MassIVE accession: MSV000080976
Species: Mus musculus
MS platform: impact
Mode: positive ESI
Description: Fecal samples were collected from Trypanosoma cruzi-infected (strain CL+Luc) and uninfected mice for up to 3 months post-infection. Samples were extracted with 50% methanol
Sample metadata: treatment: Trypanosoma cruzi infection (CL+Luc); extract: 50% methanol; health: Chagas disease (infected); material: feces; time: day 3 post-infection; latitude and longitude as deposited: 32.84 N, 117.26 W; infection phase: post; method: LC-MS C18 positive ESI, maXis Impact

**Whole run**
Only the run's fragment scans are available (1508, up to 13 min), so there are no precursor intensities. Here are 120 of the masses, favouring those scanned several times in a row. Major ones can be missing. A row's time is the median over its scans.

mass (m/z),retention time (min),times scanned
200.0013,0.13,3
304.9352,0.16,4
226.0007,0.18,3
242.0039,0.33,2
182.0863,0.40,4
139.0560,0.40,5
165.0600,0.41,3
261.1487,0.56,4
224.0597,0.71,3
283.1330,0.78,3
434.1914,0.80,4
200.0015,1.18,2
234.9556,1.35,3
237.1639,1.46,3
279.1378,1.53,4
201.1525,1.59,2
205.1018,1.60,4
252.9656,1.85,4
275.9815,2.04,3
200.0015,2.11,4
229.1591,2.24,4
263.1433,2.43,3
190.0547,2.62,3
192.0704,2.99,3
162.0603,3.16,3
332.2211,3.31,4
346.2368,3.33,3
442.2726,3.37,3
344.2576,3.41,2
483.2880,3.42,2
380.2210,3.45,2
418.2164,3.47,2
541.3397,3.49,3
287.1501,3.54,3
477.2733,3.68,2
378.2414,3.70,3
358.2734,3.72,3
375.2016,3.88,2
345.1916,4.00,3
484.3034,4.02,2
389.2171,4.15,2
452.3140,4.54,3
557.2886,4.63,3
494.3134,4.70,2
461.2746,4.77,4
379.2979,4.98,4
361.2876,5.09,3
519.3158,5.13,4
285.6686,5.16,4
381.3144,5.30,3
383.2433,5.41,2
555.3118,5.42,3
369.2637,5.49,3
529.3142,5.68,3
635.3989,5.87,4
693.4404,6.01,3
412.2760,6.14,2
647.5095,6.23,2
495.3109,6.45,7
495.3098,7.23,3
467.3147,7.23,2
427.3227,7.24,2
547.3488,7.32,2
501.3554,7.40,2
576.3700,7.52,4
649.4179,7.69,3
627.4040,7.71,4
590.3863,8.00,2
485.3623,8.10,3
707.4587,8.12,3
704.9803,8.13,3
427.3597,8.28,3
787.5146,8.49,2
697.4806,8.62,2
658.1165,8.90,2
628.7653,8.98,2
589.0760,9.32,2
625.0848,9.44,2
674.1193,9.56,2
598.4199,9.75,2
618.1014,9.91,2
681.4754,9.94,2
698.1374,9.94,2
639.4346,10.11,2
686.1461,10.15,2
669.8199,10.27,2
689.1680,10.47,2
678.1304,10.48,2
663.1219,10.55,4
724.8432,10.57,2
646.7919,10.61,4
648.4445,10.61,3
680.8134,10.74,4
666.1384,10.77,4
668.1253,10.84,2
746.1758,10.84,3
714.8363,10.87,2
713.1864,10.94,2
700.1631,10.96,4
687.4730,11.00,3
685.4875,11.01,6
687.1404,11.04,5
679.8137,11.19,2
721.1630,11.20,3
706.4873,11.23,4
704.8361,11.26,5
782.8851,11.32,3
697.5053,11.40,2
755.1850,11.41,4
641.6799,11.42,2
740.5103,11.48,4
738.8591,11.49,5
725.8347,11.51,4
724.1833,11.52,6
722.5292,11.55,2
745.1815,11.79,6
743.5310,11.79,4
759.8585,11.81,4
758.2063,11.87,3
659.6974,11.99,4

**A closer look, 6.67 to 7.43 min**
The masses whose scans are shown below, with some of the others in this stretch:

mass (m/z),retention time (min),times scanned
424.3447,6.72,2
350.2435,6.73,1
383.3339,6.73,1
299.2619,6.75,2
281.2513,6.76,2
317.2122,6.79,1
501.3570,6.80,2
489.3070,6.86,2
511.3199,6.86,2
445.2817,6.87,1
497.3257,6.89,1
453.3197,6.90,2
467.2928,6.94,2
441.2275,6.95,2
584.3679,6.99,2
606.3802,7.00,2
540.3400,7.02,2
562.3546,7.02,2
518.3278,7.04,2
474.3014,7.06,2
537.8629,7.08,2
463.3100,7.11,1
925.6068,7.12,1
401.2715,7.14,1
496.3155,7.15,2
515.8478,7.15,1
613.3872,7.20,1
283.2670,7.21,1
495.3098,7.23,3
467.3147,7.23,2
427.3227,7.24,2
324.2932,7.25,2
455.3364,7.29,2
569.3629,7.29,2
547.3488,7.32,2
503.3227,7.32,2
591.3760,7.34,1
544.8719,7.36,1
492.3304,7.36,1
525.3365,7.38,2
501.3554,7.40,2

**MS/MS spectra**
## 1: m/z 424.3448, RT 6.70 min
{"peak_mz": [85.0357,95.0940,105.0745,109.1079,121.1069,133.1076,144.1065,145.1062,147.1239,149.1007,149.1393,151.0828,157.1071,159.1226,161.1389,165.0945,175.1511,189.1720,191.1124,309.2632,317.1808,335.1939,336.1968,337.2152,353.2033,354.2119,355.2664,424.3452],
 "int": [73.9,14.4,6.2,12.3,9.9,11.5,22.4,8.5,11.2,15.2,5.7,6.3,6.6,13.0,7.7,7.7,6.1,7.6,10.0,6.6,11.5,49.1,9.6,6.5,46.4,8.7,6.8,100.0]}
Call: Tentative composition C25H46NO4+. This scan alone may not settle the call. Some main peaks are unassigned, so the spectrum may be mixed.

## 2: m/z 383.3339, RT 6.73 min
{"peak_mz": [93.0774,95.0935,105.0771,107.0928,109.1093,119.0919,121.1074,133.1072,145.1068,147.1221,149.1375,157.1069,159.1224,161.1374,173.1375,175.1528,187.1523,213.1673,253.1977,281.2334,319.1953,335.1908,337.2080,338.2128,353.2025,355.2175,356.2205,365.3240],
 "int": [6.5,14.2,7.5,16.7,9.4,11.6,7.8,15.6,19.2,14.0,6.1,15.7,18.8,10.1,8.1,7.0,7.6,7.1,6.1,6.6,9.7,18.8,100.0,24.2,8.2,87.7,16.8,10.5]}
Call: Tentative composition C27H43O+. This scan alone may not settle the call. Some main peaks are unassigned, so the spectrum may be mixed.

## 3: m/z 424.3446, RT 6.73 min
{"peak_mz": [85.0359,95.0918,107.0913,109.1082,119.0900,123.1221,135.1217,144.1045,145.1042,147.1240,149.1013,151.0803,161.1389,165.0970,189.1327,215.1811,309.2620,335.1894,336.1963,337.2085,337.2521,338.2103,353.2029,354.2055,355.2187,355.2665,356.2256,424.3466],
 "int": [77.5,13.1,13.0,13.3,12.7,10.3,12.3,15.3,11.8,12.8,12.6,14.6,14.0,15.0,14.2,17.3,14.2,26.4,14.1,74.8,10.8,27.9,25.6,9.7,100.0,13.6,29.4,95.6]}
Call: Tentative composition C25H46NO4+. This scan alone may not settle the call. Some main peaks are unassigned, so the spectrum may be mixed.

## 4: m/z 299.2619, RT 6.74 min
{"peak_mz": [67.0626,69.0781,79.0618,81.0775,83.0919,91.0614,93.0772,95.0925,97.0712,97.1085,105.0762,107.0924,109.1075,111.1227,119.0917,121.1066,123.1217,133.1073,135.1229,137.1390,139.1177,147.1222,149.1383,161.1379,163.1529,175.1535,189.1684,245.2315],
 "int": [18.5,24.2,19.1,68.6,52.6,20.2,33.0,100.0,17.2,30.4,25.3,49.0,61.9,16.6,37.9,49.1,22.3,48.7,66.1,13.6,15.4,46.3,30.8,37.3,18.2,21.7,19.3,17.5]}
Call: Ion formula C18H35O3+; adduct and structure open. This ion alone may not settle the call. Some main peaks are unassigned, so the spectrum may be mixed.

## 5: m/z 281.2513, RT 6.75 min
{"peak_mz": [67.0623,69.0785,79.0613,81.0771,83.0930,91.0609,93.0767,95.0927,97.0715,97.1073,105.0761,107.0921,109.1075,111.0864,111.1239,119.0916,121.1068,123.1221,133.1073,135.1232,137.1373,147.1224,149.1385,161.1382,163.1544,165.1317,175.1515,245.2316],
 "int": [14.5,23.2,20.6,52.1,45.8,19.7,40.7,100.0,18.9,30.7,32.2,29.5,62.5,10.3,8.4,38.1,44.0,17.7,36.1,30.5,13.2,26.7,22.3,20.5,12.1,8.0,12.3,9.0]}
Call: Ion formula C18H33O2+; adduct and structure open. Some main peaks are unassigned, so the spectrum may be mixed.

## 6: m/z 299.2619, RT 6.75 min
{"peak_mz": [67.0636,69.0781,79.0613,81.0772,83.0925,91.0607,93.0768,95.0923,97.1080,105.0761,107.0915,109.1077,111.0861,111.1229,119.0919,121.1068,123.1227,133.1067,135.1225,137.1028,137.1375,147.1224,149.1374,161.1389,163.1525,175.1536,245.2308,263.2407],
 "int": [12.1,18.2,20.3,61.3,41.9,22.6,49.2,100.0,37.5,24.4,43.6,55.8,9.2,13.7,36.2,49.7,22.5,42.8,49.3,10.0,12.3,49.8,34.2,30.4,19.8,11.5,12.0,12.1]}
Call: Ion formula C18H35O3+; adduct and structure open. This ion alone may not settle the call. Some main peaks are unassigned, so the spectrum may be mixed.

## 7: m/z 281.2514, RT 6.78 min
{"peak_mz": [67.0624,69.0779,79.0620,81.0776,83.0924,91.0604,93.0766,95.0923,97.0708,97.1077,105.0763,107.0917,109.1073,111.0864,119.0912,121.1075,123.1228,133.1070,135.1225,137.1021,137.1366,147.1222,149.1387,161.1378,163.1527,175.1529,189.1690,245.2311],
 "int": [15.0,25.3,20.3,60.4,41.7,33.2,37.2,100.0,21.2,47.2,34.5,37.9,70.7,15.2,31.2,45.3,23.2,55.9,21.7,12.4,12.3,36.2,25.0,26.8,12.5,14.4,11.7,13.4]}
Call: Ion formula C18H33O2+; adduct and structure open. Some main peaks are unassigned, so the spectrum may be mixed.

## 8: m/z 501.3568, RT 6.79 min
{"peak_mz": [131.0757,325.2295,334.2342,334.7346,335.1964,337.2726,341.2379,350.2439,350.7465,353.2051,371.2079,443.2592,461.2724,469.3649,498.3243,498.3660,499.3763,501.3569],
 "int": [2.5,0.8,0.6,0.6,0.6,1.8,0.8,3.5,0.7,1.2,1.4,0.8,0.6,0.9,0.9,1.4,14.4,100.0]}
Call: Tentative composition C29H50NaO5+. This ion alone may not settle the call.

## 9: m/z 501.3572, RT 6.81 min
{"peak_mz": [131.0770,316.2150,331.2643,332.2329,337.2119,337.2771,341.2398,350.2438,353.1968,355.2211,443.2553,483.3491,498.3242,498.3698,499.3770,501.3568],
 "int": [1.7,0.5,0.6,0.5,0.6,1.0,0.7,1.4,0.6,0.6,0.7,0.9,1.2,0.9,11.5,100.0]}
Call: Tentative composition C29H50NaO5+. This ion alone may not settle the call.

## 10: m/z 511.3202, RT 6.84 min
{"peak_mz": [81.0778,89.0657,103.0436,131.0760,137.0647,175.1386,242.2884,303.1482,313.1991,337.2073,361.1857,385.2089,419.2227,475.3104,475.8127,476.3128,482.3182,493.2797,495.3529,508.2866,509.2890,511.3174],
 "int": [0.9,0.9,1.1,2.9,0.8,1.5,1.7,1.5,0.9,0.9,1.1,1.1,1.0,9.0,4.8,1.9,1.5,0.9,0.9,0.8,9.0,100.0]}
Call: Tentative composition C26H49NaO6P+. This ion alone may not settle the call.

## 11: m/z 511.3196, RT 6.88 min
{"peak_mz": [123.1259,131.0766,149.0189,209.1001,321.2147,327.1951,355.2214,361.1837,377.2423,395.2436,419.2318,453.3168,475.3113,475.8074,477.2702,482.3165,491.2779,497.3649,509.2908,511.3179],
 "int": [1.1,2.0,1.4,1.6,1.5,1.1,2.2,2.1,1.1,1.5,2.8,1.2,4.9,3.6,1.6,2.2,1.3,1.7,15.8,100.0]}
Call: Tentative composition C26H49NaO6P+. This ion alone may not settle the call.

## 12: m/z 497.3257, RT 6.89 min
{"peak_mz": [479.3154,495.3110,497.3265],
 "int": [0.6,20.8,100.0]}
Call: Tentative composition C29H46NaO5+. This scan alone may not settle the call.

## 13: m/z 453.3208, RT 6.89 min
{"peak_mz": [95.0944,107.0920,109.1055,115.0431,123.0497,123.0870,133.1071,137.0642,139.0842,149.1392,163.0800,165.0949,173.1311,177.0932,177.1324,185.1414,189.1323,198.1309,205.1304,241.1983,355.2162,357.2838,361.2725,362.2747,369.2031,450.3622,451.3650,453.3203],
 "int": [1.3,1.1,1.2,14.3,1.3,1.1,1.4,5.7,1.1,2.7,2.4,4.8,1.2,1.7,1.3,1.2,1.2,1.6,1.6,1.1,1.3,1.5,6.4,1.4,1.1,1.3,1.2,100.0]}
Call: Ion formula C24H46NaO6+; adduct and structure open. This scan alone may not settle the call.

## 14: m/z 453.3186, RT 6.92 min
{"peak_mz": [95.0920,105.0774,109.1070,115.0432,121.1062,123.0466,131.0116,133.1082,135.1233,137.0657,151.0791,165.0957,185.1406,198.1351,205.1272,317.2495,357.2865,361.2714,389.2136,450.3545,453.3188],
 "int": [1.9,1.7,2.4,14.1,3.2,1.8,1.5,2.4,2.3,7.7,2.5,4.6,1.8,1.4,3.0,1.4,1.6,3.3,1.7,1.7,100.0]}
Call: Ion formula C24H46NaO6+; adduct and structure open. This scan alone may not settle the call.

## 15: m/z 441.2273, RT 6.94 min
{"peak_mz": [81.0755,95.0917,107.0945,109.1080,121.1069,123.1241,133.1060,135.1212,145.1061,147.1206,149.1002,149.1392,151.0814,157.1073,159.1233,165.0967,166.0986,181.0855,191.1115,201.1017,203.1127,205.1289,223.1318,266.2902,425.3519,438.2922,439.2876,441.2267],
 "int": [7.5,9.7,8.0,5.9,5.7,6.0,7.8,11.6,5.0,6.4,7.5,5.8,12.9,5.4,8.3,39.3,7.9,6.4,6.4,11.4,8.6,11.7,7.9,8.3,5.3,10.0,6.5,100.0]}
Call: Ion formula C24H34NaO6+; adduct and structure open. This scan alone may not settle the call.

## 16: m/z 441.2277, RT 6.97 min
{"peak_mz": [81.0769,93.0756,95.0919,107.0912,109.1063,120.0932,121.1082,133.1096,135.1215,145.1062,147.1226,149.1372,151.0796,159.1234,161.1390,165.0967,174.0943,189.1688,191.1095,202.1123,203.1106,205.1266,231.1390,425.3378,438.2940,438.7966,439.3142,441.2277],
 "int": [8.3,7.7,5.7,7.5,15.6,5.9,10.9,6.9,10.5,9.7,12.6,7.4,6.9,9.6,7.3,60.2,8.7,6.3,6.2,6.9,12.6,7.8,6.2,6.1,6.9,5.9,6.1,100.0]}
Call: Ion formula C24H34NaO6+; adduct and structure open. This scan alone may not settle the call. Some main peaks are unassigned, so the spectrum may be mixed.

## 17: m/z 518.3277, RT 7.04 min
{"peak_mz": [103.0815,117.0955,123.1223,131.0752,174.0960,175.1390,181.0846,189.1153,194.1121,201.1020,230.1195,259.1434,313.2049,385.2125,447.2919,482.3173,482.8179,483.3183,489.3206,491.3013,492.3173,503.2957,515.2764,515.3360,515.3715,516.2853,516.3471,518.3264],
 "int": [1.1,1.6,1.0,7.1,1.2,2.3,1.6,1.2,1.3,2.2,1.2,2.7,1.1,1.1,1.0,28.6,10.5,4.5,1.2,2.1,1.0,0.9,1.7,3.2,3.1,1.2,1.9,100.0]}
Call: Tentative composition C26H49NO7P+. This scan alone may not settle the call.

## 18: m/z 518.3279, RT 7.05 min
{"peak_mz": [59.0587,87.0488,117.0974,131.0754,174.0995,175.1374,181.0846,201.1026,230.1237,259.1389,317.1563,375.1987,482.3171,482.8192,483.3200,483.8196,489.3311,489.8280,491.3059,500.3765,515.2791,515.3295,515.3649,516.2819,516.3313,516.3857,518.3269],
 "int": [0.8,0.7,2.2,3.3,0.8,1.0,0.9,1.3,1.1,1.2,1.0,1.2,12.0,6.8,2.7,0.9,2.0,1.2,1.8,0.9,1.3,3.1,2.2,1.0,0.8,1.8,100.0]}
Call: Tentative composition C26H49NO7P+. This scan alone may not settle the call.

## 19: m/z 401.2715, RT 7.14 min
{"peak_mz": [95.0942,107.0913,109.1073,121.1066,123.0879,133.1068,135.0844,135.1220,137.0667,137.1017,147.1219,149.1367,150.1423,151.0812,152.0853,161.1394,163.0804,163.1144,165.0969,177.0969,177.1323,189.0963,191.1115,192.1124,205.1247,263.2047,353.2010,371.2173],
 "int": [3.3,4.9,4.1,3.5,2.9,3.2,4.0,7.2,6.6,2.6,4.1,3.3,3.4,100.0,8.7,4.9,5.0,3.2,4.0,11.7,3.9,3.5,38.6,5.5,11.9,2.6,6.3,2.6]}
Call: Tentative composition C25H37O4+. Some main peaks are unassigned, so the spectrum may be mixed.

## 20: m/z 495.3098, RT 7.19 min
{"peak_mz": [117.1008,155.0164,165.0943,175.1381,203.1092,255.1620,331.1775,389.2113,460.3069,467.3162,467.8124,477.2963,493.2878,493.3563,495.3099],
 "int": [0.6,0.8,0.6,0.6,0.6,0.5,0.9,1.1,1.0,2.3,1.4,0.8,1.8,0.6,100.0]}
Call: Tentative composition C24H48O8P+. This scan alone may not settle the call.

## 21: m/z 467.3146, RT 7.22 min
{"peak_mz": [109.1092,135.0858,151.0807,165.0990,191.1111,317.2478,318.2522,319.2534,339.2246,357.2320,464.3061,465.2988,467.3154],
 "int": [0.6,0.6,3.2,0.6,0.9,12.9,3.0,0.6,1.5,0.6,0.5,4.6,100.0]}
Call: Tentative composition C28H44NaO4+. This scan alone may not settle the call.

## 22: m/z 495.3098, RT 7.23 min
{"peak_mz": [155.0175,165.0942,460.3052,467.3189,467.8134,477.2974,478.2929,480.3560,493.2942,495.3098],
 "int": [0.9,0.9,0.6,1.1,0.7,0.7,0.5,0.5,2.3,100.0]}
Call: Tentative composition C24H48O8P+. This scan alone may not settle the call.

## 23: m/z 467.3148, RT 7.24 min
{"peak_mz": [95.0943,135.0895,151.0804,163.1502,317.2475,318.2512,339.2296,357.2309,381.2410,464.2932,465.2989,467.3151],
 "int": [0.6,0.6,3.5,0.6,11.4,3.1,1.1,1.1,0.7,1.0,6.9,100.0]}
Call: Tentative composition C28H44NaO4+. This scan alone may not settle the call.

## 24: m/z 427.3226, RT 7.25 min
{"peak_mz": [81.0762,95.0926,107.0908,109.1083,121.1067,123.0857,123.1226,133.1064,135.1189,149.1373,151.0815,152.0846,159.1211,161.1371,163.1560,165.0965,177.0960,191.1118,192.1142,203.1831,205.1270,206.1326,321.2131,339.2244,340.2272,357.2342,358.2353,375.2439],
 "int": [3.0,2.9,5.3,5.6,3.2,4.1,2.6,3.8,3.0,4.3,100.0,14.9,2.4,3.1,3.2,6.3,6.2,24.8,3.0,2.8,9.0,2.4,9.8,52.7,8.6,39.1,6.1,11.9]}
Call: C28H43O3+; most likely C28H42O3 as [M+H]+. No structure assigned. Some main peaks are unassigned, so the spectrum may be mixed.

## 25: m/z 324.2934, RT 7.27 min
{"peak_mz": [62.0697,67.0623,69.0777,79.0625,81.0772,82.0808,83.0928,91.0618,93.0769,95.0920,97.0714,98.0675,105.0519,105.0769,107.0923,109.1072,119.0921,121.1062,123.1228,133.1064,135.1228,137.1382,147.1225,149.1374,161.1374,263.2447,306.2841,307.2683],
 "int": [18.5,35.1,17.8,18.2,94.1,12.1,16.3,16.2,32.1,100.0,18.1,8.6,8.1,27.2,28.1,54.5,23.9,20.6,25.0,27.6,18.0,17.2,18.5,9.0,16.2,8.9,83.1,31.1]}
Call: Tentative composition C20H38NO2+. This scan alone may not settle the call. Some main peaks are unassigned, so the spectrum may be mixed.

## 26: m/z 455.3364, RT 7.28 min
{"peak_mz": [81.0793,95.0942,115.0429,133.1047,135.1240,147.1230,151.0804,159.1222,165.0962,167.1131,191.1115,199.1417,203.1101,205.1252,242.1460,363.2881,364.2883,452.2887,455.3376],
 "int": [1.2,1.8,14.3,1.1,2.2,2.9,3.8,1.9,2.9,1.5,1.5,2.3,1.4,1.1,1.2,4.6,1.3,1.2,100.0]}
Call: Tentative composition C24H48NaO6+. This scan alone may not settle the call.

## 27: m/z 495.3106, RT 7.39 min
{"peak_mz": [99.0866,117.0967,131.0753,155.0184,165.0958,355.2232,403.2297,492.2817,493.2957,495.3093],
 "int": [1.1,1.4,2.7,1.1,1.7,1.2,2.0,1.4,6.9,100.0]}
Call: Tentative composition C24H48O8P+. This scan alone may not settle the call.

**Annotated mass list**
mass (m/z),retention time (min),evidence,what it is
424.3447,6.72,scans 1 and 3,tentatively C25H46NO4+ (the spectrum may be mixed)
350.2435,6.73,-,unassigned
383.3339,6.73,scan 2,tentatively C27H43O+ (the spectrum may be mixed)
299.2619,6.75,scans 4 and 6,probably C18H35O3+ (the spectrum may be mixed)
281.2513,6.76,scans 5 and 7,probably C18H33O2+ (the spectrum may be mixed)
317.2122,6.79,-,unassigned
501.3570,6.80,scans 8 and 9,tentatively C29H50NaO5+
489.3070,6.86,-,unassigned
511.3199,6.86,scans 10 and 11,tentatively C26H49NaO6P+
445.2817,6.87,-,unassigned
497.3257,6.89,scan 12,tentatively C29H46NaO5+
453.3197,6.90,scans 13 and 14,probably C24H46NaO6+
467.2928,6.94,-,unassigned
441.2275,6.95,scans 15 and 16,probably C24H34NaO6+
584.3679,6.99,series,"probably a PEG-type polymer or detergent, one of a series with steps of C2H4O"
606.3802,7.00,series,"probably a PEG-type polymer or detergent, one of a series with steps of C2H4O"
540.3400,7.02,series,"probably a PEG-type polymer or detergent, one of a series with steps of C2H4O"
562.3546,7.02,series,"probably a PEG-type polymer or detergent, one of a series with steps of C2H4O"
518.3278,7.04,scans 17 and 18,"tentatively C26H49NO7P+, in a PEG-type series, so probably a contaminant"
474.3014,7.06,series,"probably a PEG-type polymer or detergent, one of a series with steps of C2H4O"
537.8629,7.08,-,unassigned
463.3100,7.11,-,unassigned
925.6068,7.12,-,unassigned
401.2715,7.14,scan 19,tentatively C25H37O4+ (the spectrum may be mixed)
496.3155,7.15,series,"probably a PEG-type polymer or detergent, one of a series with steps of C2H4O"
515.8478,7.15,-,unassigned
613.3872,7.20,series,"probably a PEG-type polymer or detergent, one of a series with steps of C2H4O"
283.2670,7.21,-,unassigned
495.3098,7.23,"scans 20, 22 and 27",tentatively C24H48O8P+
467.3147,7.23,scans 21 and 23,tentatively C28H44NaO4+
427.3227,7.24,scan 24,probably C28H42O3 [M+H]+ (the spectrum may be mixed)
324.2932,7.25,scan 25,tentatively C20H38NO2+ (the spectrum may be mixed)
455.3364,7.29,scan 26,tentatively C24H48NaO6+
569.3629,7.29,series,"probably a PEG-type polymer or detergent, one of a series with steps of C2H4O"
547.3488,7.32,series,"probably a PEG-type polymer or detergent, one of a series with steps of C2H4O"
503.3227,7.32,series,"probably a PEG-type polymer or detergent, one of a series with steps of C2H4O"
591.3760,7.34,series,"probably a PEG-type polymer or detergent, one of a series with steps of C2H4O"
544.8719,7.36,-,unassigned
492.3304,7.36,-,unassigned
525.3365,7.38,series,"probably a PEG-type polymer or detergent, one of a series with steps of C2H4O"
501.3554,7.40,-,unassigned